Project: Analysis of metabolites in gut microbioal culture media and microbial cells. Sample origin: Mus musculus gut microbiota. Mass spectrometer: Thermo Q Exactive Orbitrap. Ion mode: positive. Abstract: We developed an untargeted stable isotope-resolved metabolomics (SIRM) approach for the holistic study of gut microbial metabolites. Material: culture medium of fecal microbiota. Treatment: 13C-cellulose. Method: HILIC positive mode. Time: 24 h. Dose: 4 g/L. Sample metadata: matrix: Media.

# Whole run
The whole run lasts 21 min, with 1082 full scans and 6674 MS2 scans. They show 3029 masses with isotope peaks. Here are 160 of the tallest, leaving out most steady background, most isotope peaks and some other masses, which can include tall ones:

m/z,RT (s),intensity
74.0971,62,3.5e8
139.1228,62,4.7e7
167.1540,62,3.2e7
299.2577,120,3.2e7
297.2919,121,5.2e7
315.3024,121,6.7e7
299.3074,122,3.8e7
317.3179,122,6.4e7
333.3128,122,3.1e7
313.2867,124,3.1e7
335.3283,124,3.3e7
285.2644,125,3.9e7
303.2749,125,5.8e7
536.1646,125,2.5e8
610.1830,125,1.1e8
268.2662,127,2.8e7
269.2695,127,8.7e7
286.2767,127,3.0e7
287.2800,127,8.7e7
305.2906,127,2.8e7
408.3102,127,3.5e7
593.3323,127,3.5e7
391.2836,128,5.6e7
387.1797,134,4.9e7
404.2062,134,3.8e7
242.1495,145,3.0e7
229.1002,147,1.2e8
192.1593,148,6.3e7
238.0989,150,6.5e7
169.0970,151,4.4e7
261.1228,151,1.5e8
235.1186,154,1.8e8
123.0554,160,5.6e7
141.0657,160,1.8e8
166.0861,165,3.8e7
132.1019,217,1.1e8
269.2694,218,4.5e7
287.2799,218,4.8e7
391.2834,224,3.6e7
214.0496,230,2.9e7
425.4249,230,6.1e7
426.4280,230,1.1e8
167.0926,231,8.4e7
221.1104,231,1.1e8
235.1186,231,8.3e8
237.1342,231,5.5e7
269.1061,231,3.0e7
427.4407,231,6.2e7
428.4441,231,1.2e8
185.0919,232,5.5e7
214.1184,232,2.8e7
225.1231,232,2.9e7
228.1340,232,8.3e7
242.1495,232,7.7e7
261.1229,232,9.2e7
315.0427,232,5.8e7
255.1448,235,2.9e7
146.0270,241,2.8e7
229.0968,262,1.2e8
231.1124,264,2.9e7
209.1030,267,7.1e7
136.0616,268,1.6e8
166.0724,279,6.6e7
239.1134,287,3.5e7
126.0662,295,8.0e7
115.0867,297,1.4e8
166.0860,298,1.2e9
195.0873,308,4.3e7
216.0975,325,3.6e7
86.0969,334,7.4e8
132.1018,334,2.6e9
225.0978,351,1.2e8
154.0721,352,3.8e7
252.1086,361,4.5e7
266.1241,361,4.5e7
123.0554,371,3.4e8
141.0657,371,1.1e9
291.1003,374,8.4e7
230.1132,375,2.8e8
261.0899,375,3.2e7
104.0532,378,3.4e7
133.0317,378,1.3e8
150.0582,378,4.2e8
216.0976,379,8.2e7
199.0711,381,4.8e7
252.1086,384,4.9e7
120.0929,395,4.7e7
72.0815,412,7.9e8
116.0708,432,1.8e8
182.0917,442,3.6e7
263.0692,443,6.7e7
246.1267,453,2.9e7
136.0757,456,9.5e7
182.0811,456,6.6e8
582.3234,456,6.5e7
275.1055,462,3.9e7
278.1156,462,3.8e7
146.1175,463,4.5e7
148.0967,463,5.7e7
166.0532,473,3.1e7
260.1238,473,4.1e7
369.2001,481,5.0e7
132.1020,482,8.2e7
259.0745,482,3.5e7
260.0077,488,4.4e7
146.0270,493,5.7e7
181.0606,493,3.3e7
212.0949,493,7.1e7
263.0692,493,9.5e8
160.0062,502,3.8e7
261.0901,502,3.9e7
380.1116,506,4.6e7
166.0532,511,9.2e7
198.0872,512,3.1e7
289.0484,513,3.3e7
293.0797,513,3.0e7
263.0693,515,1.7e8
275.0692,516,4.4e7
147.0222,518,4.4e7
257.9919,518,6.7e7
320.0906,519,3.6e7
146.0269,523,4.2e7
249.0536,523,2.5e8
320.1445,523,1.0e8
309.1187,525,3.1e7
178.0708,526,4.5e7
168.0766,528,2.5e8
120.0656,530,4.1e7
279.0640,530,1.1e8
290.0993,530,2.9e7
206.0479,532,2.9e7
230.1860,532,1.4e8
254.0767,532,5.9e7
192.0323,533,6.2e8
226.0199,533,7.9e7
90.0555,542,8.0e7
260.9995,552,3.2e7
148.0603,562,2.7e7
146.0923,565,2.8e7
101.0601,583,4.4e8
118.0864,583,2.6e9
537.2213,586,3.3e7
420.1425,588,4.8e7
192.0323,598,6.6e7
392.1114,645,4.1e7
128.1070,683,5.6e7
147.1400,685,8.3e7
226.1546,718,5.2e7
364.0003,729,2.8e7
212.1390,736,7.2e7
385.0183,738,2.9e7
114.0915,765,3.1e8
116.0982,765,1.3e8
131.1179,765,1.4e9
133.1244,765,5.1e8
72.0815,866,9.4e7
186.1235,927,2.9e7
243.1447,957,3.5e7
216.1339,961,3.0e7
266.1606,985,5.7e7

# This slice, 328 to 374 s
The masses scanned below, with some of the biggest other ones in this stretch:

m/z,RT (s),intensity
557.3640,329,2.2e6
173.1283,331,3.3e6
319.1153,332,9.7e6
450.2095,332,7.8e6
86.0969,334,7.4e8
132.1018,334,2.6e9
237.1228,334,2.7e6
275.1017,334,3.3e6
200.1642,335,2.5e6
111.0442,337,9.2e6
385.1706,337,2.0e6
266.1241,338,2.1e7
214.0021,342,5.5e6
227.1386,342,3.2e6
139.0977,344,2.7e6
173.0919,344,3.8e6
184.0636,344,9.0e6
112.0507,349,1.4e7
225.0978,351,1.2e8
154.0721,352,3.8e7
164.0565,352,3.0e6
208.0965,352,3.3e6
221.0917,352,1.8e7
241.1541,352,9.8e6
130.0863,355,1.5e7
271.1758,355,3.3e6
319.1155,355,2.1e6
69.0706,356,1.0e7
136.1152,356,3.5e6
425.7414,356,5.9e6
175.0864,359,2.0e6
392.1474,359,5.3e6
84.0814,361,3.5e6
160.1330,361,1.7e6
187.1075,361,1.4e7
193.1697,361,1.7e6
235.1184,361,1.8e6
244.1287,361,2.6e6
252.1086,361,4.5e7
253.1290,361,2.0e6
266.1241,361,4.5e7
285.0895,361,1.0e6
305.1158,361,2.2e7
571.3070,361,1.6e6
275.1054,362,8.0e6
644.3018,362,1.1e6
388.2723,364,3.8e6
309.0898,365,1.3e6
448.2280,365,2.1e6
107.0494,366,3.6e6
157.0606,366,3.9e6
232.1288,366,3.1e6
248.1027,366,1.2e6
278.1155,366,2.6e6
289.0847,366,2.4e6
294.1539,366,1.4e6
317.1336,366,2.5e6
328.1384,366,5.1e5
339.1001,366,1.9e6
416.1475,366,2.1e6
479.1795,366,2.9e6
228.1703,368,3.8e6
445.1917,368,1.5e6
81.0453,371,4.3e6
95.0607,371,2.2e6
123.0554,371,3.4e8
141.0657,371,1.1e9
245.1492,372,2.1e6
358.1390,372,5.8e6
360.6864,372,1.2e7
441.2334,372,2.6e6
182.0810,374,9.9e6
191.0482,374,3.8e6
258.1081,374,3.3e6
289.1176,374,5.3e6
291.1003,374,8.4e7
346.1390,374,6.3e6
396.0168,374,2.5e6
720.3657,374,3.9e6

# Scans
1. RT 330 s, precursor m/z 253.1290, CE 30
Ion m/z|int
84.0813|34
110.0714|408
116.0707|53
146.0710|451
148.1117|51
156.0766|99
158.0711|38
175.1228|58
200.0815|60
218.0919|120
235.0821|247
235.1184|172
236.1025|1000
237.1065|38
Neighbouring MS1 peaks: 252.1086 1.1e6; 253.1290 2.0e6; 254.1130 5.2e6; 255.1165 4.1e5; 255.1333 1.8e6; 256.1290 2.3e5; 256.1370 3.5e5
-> Likely formula C11H16N4O3 ([M+H]+, ion C11H17N4O3+). (p = 0.96). Class: Carboxylic acids and derivatives.
Peaks:
  236.1025 C11H14N3O3+ (NH3 lost)
  235.1184 C11H15N4O2+ (H2O lost)
  218.0919 C11H12N3O2+ (H2O + NH3 lost)
  200.0815 C11H10N3O+ (2 H2O + NH3 lost)
  156.0766 C6H10N3O2+ (C5H7NO lost)
  148.1117 C10H14N+
  146.0710 C8H8N3+
  116.0707 C5H10NO2+
  110.0714 C5H8N3+

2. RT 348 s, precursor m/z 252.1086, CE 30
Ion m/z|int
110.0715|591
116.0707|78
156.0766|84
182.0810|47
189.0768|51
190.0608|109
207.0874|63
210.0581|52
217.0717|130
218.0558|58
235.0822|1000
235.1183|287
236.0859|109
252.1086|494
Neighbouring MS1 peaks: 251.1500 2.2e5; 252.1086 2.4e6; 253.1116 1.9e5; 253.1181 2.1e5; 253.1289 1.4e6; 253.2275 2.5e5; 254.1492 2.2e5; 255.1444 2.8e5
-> Likely formula C10H13N5O3 ([M+H]+, ion C10H14N5O3+). (p = 0.81). Class: Carboxylic acids and derivatives.
Peaks:
  252.1086 C10H14N5O3+ precursor
  235.0822 C10H11N4O3+ (NH3 lost)
  217.0717 C10H9N4O2+ (H2O + NH3 lost)
  207.0874 C9H11N4O2+ (CH3NO lost)
  190.0608 C9H8N3O2+ (CH6N2O lost)
  189.0768 C9H9N4O+ (CH5NO2 lost)
  156.0766 C6H10N3O2+ (C4H4N2O lost)
  116.0707 C5H10NO2+
  110.0715 C5H8N3+
Ranked candidates:
  0.20 NC(=O)CC1NC(=O)C(Cc2cnc[nH]2)NC1=O as [M+H]+ (in silico)
  0.04 Asparaginyl-Histidine, NC(=O)CC(N)C(=O)NC(Cc1c[nH]cn1)C(=O)O as [M+H-H2O]+
  0.76 something else

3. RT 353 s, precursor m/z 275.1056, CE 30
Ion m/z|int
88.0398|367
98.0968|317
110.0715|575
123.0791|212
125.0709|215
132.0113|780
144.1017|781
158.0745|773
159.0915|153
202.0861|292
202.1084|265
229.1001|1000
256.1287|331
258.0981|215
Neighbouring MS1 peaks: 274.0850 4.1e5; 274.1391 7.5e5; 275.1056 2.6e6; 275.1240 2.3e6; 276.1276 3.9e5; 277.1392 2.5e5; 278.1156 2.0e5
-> Likely formula C11H18N2O4S ([M+H]+, ion C11H19N2O4S+). A better scan would help confirm this. (p = 0.71).
Peaks:
  229.1001 C10H17N2O2S+ (CH2O2 lost)
  202.1084 C9H16NO4+ (C2H3NS lost)
  159.0915 C10H11N2+
  144.1017 C7H14NO2+
  132.0113 C4H6NO2S+
  125.0709 C6H9N2O+
  98.0968 C6H12N+
  88.0398 C3H6NO2+

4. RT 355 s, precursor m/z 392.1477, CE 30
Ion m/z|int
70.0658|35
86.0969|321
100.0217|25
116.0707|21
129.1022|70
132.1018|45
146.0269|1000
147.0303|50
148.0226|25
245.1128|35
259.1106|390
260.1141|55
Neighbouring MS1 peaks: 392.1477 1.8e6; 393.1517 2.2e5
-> Ion formula probably C15H26N3O7S+. (p = 0.51).
Peaks:
  259.1106 C11H19N2O3S+
  146.0269 C5H8NO2S+
  132.1018 C6H14NO2+
  129.1022 C6H13N2O+
  86.0969 C5H12N+

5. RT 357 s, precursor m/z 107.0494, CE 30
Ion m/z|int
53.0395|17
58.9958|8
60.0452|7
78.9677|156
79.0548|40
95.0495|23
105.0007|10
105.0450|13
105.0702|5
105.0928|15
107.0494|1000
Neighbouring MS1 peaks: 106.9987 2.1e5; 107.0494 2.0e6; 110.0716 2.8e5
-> Ion formula C7H7O+; adduct and structure open. May be an in-source fragment.

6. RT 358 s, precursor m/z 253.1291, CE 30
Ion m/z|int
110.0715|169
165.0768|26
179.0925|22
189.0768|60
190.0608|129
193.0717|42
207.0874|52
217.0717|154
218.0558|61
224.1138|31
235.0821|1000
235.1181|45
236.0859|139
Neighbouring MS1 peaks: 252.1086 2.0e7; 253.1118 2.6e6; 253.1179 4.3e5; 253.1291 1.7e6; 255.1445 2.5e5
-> Ion formula probably C11H17N4O3+. The call may need more than this one scan. Some main peaks are unassigned, so the spectrum may be mixed. The spectrum may be mixed.

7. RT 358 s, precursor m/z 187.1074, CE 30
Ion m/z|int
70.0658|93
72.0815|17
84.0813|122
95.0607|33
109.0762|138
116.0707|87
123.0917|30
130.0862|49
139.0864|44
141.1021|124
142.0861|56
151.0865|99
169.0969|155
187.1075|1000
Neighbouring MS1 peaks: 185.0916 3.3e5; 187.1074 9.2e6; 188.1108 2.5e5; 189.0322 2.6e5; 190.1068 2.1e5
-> Ion formula C8H15N2O3+; adduct and structure open. (p = 0.99).
Peaks:
  187.1075 C8H15N2O3+ precursor
  169.0969 C8H13N2O2+ (H2O lost)
  151.0865 C8H11N2O+ (2 H2O lost)
  142.0861 C7H12NO2+ (CH3NO lost)
  141.1021 C7H13N2O+ (CH2O2 lost)
  139.0864 C7H11N2O+ (CH4O2 lost)
  130.0862 C6H12NO2+ (C2H3NO lost)
  123.0917 C7H11N2+ (CH2O2 + H2O lost)
  116.0707 C5H10NO2+ (C3H5NO lost)
  109.0762 C6H9N2+ (C2H6O3 lost)
  95.0607 C5H7N2+ (C3H8O3 lost)
  84.0813 C5H10N+
  72.0815 C4H10N+
  70.0658 C4H8N+

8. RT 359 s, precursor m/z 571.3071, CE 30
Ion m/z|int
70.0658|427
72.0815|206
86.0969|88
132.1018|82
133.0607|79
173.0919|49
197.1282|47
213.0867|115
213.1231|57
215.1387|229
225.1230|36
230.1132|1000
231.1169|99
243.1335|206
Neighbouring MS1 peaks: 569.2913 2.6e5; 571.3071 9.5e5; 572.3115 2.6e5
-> Small ions: 86.0969 C5H12N+, 72.0815 C4H10N+, 70.0658 C4H8N+. Possible markers: 70.0658 (proline immonium).

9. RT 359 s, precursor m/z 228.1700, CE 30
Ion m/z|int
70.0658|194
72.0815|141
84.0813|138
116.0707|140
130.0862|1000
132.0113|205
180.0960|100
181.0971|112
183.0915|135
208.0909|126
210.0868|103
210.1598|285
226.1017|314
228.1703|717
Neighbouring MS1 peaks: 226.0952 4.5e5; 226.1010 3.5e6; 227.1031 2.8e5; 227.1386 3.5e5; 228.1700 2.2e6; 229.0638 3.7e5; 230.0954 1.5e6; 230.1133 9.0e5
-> Neutral losses: H2O to 210.1598. Small ions: 116.0707 C5H10NO2+, 84.0813 C5H10N+, 72.0815 C4H10N+, 70.0658 C4H8N+. Possible markers: 70.0658 (proline immonium).

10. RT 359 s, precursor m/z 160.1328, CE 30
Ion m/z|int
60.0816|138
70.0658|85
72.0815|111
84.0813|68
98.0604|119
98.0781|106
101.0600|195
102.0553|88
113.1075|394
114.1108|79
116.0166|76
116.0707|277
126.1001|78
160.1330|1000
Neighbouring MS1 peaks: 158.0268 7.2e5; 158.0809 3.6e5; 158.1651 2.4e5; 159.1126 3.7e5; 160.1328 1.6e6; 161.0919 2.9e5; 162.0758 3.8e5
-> Ion formula C8H18NO2+; adduct and structure open. (p = 0.94).
Peaks:
  160.1330 C8H18NO2+ precursor
  116.0707 C5H10NO2+ (C3H8 lost)
  102.0553 C4H8NO2+ (C4H10 lost)
  101.0600 C5H9O2+ (C3H9N lost)
  98.0604 C5H8NO+
  84.0813 C5H10N+ (C3H8O2 lost)
  72.0815 C4H10N+ (C4H8O2 lost)
  70.0658 C4H8N+ (C4H10O2 lost)
  60.0816 C3H10N+

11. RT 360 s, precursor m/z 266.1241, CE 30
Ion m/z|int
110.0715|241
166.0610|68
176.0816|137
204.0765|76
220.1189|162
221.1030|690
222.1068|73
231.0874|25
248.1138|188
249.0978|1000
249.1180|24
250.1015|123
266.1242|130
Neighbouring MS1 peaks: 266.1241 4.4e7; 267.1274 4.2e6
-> Likely formula C11H15N5O3 ([M+H]+, ion C11H16N5O3+). (p = 0.93). Class: Carboxylic acids and derivatives.
Peaks:
  266.1242 C11H16N5O3+ precursor
  249.0978 C11H13N4O3+ (NH3 lost)
  248.1138 C11H14N5O2+ (H2O lost)
  221.1030 C10H13N4O2+ (CH3NO lost)
  220.1189 C10H14N5O+ (CH2O2 lost)
  204.0765 C10H10N3O2+ (CH6N2O lost)
  176.0816 C9H10N3O+ (C2H6N2O2 lost)
  166.0610 C7H8N3O2+
  110.0715 C5H8N3+
Ranked candidates:
  0.19 NC(=O)CCC1NC(=O)C(Cc2cnc[nH]2)NC1=O as [M+H]+ (in silico)
  0.04 glutaminylhistidine, NC(=O)CCC(N)C(=O)NC(Cc1cnc[nH]1)C(=O)O as [M+H-H2O]+
  0.77 something else

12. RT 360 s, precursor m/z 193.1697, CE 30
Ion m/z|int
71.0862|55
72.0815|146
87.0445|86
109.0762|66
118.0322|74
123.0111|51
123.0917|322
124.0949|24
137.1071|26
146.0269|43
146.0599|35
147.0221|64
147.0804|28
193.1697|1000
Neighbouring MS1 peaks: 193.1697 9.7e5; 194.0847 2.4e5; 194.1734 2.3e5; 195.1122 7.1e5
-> Ion formula C12H21N2+; adduct and structure open. (p = 0.96).
Peaks:
  193.1697 C12H21N2+ precursor
  137.1071 C8H13N2+ (C4H8 lost)
  123.0917 C7H11N2+ (C5H10 lost)
  109.0762 C6H9N2+ (C6H12 lost)
  72.0815 C4H10N+
  71.0862 C5H11+

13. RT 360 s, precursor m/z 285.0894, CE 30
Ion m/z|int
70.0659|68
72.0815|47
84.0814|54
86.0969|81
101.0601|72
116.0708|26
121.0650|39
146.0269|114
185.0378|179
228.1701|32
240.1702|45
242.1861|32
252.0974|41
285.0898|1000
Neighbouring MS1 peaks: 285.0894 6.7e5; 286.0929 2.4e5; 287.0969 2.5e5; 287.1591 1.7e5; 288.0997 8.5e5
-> Small ions: 116.0708 C5H10NO2+, 101.0601 C5H9O2+, 86.0969 C5H12N+, 84.0814 C5H10N+, 72.0815 C4H10N+, 70.0659 C4H8N+. Possible markers: 86.0969 (leucine or isoleucine immonium), 84.0814 (lysine or pipecolate immonium), 70.0659 (proline immonium).

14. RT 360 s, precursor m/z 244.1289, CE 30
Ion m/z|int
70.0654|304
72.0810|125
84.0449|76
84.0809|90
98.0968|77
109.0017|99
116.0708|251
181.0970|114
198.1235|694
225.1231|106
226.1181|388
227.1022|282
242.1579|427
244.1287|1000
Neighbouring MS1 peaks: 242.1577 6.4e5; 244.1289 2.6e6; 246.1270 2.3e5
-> Likely formula C10H17N3O4 ([M+H]+, ion C10H18N3O4+). (p = 0.85).
Peaks:
  244.1287 C10H18N3O4+ precursor
  227.1022 C10H15N2O4+ (NH3 lost)
  226.1181 C10H16N3O3+ (H2O lost)
  198.1235 C9H16N3O2+ (CH2O2 lost)
  181.0970 C9H13N2O2+ (CH5NO2 lost)
  116.0708 C5H10NO2+
  98.0968 C6H12N+
  84.0809 C5H10N+
  84.0449 C4H6NO+
  72.0810 C4H10N+
  70.0654 C4H8N+

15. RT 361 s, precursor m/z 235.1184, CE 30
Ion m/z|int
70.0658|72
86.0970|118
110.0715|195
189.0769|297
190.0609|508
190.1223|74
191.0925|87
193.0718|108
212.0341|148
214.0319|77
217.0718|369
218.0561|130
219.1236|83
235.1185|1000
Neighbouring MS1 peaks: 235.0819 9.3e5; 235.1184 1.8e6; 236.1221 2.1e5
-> Neutral losses: C3H6 to 193.0718, C2H7N to 190.0609, C2H6O to 189.0769. Small ions: 86.0970 C5H12N+, 70.0658 C4H8N+. Possible markers: 86.0970 (leucine or isoleucine immonium).

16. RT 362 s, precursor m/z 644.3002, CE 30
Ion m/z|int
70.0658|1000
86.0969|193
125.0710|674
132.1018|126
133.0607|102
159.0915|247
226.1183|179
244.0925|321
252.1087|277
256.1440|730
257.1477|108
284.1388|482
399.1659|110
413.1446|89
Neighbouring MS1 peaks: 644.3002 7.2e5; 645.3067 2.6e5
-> Likely formula C30H41N7O9 ([M+H]+, ion C30H42N7O9+). (p = 0.98).
Peaks:
  256.1440 C15H18N3O+
  244.0925 C9H14N3O5+
  226.1183 C10H16N3O3+
  159.0915 C10H11N2+
  133.0607 C4H9N2O3+
  132.1018 C6H14NO2+
  125.0710 C6H9N2O+
  86.0969 C5H12N+
  70.0658 C4H8N+
Ranked candidates for C30H41N7O9 [M+H]+:
  0.19 CC(C)C(NC(=O)C(CCC(N)=O)NC(=O)C(CC(=O)O)NC(=O)C(Cc1c[nH]c2ccccc12)NC(=O)C1CCCN1)C(=O)O (in silico)
  0.81 something else

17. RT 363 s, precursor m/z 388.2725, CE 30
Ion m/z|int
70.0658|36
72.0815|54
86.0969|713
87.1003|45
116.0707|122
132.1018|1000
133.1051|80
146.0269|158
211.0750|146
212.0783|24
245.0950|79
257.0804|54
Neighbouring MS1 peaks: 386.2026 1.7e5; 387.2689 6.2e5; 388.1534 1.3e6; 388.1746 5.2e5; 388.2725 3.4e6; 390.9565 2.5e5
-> Small ions: 116.0707 C5H10NO2+, 86.0969 C5H12N+, 72.0815 C4H10N+. Possible markers: 86.0969 (leucine or isoleucine immonium).

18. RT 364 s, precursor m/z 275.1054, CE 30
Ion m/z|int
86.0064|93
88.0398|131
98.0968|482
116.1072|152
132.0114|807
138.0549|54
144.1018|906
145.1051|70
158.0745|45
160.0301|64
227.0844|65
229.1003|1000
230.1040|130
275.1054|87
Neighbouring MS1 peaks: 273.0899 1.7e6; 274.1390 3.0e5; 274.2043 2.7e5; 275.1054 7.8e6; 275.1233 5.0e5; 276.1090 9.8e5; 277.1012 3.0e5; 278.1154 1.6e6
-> Likely formula C11H18N2O4S ([M+H]+, ion C11H19N2O4S+). (p = 0.78). Class: Carboxylic acids and derivatives.
Peaks:
  275.1054 C11H19N2O4S+ precursor
  229.1003 C10H17N2O2S+ (CH2O2 lost)
  227.0844 C10H15N2O2S+ (CH4O2 lost)
  144.1018 C7H14NO2+
  138.0549 C7H8NO2+
  132.0114 C4H6NO2S+
  116.1072 C6H14NO+
  98.0968 C6H12N+
  88.0398 C3H6NO2+
  86.0064 C3H4NS+

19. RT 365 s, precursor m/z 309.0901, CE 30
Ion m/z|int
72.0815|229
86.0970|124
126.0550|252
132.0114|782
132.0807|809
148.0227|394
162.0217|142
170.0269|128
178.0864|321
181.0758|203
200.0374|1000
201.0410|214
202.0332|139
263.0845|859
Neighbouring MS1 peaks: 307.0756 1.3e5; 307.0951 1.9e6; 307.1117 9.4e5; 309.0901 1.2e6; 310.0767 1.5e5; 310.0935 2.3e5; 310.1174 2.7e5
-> Neutral losses: CH2O2 to 263.0845. Candidate ion formulas, none certain: C14H17N2O4S+, score 0.88. Top candidate: [M+H]+ of C14H16N2O4S. If C14H17N2O4S+: peaks explained: 263.0845 C13H15N2O2S+, 202.0332 C11H8NOS+, 200.0374 C8H10NO3S+, 181.0758 C12H9N2+, 178.0864 C10H12NO2+, 170.0269 C7H8NO2S+, 162.0217 C5H8NO3S+, 148.0227 C8H6NS+, 132.0807 C9H10N+, 132.0114 C4H6NO2S+, 126.0550 C6H8NO2+, 86.0970 C5H12N+, 72.0815 C4H10N+.

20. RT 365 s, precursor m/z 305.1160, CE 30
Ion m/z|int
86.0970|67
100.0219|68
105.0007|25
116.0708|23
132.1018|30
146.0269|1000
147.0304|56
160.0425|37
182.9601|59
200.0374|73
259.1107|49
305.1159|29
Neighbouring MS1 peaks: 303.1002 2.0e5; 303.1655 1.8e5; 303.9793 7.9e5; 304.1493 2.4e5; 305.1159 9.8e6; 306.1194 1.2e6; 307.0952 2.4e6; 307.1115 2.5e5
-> Likely formula C12H20N2O5S ([M+H]+, ion C12H21N2O5S+). (p = 0.97).
Peaks:
  305.1159 C12H21N2O5S+ precursor
  259.1107 C11H19N2O3S+ (CH2O2 lost)
  200.0374 C8H10NO3S+
  146.0269 C5H8NO2S+
  100.0219 C4H6NS+
  86.0970 C5H12N+

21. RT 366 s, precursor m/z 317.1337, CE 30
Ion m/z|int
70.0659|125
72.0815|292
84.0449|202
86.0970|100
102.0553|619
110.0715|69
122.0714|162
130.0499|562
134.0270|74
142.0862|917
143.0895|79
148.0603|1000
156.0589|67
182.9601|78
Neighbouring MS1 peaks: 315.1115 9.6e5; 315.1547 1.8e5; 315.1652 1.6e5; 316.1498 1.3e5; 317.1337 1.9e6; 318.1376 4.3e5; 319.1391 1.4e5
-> Likely formula C13H20N2O7 ([M+H]+, ion C13H21N2O7+). (p = 0.94).
Peaks:
  148.0603 C5H10NO4+
  142.0862 C7H12NO2+
  130.0499 C5H8NO3+
  102.0553 C4H8NO2+
  86.0970 C5H12N+
  84.0449 C4H6NO+
  72.0815 C4H10N+
  70.0659 C4H8N+
Ranked candidates for C13H20N2O7 [M+H]+:
  0.12 CC(=O)C(=O)NC(C(=O)NC(CCC(=O)O)C(=O)O)C(C)C (in silico)
  0.88 something else

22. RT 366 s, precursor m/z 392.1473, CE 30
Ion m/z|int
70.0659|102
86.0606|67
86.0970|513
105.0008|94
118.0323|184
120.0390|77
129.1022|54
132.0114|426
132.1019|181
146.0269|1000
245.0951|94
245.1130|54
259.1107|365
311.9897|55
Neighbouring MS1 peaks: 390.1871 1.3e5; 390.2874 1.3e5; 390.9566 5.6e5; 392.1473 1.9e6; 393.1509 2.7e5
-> Ion formula probably C15H26N3O7S+. (p = 0.51).
Peaks:
  259.1107 C11H19N2O3S+
  245.1130 C10H17N2O5+
  245.0951 C10H17N2O3S+
  146.0269 C5H8NO2S+
  132.1019 C6H14NO2+
  132.0114 C4H6NO2S+
  129.1022 C6H13N2O+
  118.0323 C4H8NOS+
  105.0008 C3H5O2S+
  86.0970 C5H12N+
  86.0606 C4H8NO+
  70.0659 C4H8N+

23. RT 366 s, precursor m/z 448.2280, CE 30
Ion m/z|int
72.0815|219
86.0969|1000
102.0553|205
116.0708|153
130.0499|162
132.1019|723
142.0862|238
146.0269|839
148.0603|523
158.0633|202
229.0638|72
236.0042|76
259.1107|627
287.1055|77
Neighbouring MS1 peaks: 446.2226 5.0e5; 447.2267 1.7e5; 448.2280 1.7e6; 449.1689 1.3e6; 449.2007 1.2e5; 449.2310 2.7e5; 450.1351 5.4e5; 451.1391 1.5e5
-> Small ions: 130.0499 C5H8NO3+, 116.0708 C5H10NO2+, 102.0553 C4H8NO2+, 86.0969 C5H12N+, 72.0815 C4H10N+. Possible markers: 86.0969 (leucine or isoleucine immonium). Candidate ion formulas, none certain: C20H38N3O4S2+, score 0.16.

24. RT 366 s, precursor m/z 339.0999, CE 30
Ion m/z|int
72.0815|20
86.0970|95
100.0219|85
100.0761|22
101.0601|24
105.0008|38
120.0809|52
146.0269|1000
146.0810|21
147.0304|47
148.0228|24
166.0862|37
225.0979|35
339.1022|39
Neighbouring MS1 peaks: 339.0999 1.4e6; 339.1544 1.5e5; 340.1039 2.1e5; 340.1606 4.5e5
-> Likely formula C15H18N2O5S ([M+H]+, ion C15H19N2O5S+). (p = 0.96).
Peaks:
  339.1022 C15H19N2O5S+ precursor
  146.0269 C5H8NO2S+
  120.0809 C8H10N+
  100.0219 C4H6NS+
  86.0970 C5H12N+
Ranked candidates for C15H18N2O5S [M+H]+:
  0.19 CC1(C(=O)NC(Cc2ccccc2)C(=O)O)NC(C(=O)O)CS1 (in silico)
  0.03 O=C(O)C(Cc1ccccc1)NC(=O)C1CSCC(C(=O)O)N1 (in silico)
  0.78 something else

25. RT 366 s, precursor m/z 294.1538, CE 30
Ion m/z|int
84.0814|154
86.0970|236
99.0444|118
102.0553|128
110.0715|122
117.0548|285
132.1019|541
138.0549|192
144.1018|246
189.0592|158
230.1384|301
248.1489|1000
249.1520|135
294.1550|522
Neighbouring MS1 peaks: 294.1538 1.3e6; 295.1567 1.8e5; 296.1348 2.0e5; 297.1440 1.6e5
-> Likely formula C12H23NO7 ([M+H]+, ion C12H24NO7+). (p = 0.98). Class: Carboxylic acids and derivatives.
Peaks:
  294.1550 C12H24NO7+ precursor
  248.1489 C11H22NO5+ (CH2O2 lost)
  230.1384 C11H20NO4+ (CH2O2 + H2O lost)
  144.1018 C7H14NO2+
  138.0549 C7H8NO2+
  132.1019 C6H14NO2+
  117.0548 C5H9O3+
  102.0553 C4H8NO2+
  99.0444 C5H7O2+
  86.0970 C5H12N+
  84.0814 C5H10N+

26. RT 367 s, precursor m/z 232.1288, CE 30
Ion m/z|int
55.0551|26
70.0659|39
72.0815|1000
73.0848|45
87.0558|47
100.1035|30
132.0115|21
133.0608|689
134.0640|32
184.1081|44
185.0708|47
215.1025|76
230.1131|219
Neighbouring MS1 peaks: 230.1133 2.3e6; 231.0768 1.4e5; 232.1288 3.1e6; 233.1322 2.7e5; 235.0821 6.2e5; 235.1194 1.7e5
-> Likely formula C9H17N3O4 ([M+H]+, ion C9H18N3O4+). (p = 0.96). Class: Carboxylic acids and derivatives.
Peaks:
  215.1025 C9H15N2O4+ (NH3 lost)
  184.1081 C8H14N3O2+ (CH4O2 lost)
  133.0608 C4H9N2O3+ (C5H9NO lost)
  87.0558 C3H7N2O+
  72.0815 C4H10N+
Ranked candidates for C9H17N3O4 [M+H]+:
  0.48 H-Val-Asn-OH, CC(C)C(N)C(=O)NC(CC(N)=O)C(=O)O
  0.52 something else

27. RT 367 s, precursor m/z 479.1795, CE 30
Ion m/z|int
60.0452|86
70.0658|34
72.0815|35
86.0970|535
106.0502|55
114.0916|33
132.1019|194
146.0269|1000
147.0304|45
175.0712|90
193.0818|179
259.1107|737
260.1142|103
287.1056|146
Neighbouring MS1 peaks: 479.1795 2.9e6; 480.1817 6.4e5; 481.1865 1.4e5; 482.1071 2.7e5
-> Small ions: 106.0502 C3H8NO3+, 86.0970 C5H12N+, 60.0452 C2H6NO+. Possible markers: 86.0970 (leucine or isoleucine immonium).

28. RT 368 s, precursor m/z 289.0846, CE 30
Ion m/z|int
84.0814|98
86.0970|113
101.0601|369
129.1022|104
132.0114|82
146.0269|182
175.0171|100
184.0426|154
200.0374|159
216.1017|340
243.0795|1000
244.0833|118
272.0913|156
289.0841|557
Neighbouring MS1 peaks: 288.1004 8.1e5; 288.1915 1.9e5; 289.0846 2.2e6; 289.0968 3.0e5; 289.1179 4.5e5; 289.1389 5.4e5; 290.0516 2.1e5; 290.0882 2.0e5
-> Ion formula probably C11H17N2O5S+. (p = 0.65).
Peaks:
  289.0841 C11H17N2O5S+ precursor
  243.0795 C10H15N2O3S+ (CH2O2 lost)
  200.0374 C8H10NO3S+ (C3H7NO2 lost)
  184.0426 C8H10NO2S+
  175.0171 C5H7N2O3S+
  146.0269 C5H8NO2S+
  132.0114 C4H6NO2S+
  129.1022 C6H13N2O+
  101.0601 C5H9O2+
  86.0970 C5H12N+
  84.0814 C5H10N+

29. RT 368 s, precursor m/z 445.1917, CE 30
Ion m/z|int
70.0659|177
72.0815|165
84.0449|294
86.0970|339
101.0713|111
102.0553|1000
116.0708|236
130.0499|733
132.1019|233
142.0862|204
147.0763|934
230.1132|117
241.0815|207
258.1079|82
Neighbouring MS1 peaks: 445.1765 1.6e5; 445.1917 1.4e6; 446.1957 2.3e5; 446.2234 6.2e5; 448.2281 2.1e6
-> Reads as magnesium adduct ion (MgC16H36NO9Cl+). (p = 0.55)

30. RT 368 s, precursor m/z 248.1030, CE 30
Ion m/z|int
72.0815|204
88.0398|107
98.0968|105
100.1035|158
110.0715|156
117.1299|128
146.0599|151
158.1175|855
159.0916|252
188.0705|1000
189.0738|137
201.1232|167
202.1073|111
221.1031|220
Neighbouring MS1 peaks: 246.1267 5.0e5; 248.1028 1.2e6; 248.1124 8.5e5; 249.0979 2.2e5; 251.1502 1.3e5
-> Likely 2-(carbamoylamino)-3-(1H-indol-3-yl)propanoic acid, NC(=O)NC(Cc1c[nH]c2ccccc12)C(=O)O or a close isomer (C12H13N3O3, [M+H]+). (p = 0.73). Class: Carboxylic acids and derivatives.
Peaks:
  188.0705 C11H10NO2+ (CH4N2O lost)
  159.0916 C10H11N2+ (C2H3NO3 lost)
  146.0599 C9H8NO+
  110.0715 C5H8N3+
  88.0398 C3H6NO2+
  72.0815 C4H10N+
Ranked candidates for C12H13N3O3 [M+H]+:
  0.43 2-(carbamoylamino)-3-(1H-indol-3-yl)propanoic acid, NC(=O)NC(Cc1c[nH]c2ccccc12)C(=O)O
  0.57 something else

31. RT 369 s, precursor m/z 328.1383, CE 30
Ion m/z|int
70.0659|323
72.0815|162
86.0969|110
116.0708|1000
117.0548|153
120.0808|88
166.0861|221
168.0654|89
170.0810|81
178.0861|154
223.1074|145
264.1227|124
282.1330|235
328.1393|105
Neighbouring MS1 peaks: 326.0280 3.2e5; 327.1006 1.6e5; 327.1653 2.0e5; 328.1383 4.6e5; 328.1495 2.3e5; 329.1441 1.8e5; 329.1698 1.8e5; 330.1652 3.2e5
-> Likely formula C15H21NO7 ([M+H]+, ion C15H22NO7+). (p = 0.94).
Peaks:
  328.1393 C15H22NO7+ precursor
  282.1330 C14H20NO5+ (CH2O2 lost)
  264.1227 C14H18NO4+ (CH2O2 + H2O lost)
  178.0861 C10H12NO2+
  170.0810 C8H12NO3+
  168.0654 C8H10NO3+
  166.0861 C9H12NO2+
  120.0808 C8H10N+
  117.0548 C5H9O3+
  116.0708 C5H10NO2+
  86.0969 C5H12N+
  72.0815 C4H10N+
  70.0659 C4H8N+

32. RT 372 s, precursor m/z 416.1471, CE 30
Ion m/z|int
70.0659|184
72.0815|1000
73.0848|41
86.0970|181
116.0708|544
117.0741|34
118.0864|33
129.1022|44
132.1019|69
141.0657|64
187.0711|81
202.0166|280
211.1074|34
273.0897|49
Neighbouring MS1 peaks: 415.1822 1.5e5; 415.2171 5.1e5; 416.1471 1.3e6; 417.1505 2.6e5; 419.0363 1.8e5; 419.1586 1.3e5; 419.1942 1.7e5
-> Small ions: 141.0657 C6H9N2O2+, 116.0708 C5H10NO2+, 86.0970 C5H12N+, 72.0815 C4H10N+, 70.0659 C4H8N+. Possible markers: 86.0970 (leucine or isoleucine immonium), 70.0659 (proline immonium).

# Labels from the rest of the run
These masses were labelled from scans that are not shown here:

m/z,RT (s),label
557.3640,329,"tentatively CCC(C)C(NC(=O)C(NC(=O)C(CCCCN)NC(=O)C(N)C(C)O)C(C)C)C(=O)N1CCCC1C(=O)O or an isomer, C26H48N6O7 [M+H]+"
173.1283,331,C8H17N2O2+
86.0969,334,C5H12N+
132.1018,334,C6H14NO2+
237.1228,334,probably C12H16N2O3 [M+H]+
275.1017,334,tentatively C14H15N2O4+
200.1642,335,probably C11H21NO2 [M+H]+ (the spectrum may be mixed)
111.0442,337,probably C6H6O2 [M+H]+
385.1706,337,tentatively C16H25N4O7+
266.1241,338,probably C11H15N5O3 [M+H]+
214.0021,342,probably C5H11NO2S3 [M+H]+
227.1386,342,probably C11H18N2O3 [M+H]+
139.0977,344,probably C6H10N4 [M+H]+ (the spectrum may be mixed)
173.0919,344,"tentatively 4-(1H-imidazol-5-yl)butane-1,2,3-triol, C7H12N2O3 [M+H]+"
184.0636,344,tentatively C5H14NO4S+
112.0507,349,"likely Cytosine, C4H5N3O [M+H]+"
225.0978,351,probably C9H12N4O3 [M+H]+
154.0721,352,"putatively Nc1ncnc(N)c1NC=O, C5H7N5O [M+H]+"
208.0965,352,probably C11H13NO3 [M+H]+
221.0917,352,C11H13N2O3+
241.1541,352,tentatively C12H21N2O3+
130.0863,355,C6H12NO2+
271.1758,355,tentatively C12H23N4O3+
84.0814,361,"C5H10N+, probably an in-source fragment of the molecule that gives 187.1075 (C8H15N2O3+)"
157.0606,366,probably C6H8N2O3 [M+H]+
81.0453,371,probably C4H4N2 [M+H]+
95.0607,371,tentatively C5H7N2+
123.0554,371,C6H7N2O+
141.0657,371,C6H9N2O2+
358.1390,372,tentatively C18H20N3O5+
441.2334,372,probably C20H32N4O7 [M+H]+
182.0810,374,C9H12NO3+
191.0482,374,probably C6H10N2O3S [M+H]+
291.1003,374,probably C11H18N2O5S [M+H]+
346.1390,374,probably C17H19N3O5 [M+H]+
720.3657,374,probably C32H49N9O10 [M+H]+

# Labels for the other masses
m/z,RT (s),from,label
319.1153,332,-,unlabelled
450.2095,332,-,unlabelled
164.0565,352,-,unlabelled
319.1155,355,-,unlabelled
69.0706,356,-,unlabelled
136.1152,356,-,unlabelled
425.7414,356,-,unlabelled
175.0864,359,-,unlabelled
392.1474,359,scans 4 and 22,tentatively C15H26N3O7S+
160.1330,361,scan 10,C8H18NO2+
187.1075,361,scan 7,C8H15N2O3+
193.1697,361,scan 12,C12H21N2+
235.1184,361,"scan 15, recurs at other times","unlabelled (perhaps background, or a peak's tail)"
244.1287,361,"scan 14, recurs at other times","probably C10H17N3O4 [M+H]+ (perhaps background, or a peak's tail)"
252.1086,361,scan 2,probably C10H13N5O3 [M+H]+
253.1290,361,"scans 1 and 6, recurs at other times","probably C11H16N4O3 [M+H]+ (perhaps background, or a peak's tail)"
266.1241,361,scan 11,probably C11H15N5O3 [M+H]+
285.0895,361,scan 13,unlabelled
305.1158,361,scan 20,probably C12H20N2O5S [M+H]+
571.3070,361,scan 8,unlabelled
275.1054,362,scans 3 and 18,probably C11H18N2O4S [M+H]+
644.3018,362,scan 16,probably C30H41N7O9 [M+H]+
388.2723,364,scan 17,unlabelled
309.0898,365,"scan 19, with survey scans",probably an isotope peak of 307.0952
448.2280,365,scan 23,unlabelled
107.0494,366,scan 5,probably C7H7O+
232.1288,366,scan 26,probably C9H17N3O4 [M+H]+
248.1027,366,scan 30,"likely 2-(carbamoylamino)-3-(1H-indol-3-yl)propanoic acid or an isomer, C12H13N3O3 [M+H]+"
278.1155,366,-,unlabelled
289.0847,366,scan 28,tentatively C11H17N2O5S+
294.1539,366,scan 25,probably C12H23NO7 [M+H]+
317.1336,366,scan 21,probably C13H20N2O7 [M+H]+
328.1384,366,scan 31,probably C15H21NO7 [M+H]+
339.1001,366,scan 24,probably C15H18N2O5S [M+H]+
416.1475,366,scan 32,unlabelled
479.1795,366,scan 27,unlabelled
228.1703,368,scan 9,unlabelled
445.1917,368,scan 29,probably a magnesium adduct ion
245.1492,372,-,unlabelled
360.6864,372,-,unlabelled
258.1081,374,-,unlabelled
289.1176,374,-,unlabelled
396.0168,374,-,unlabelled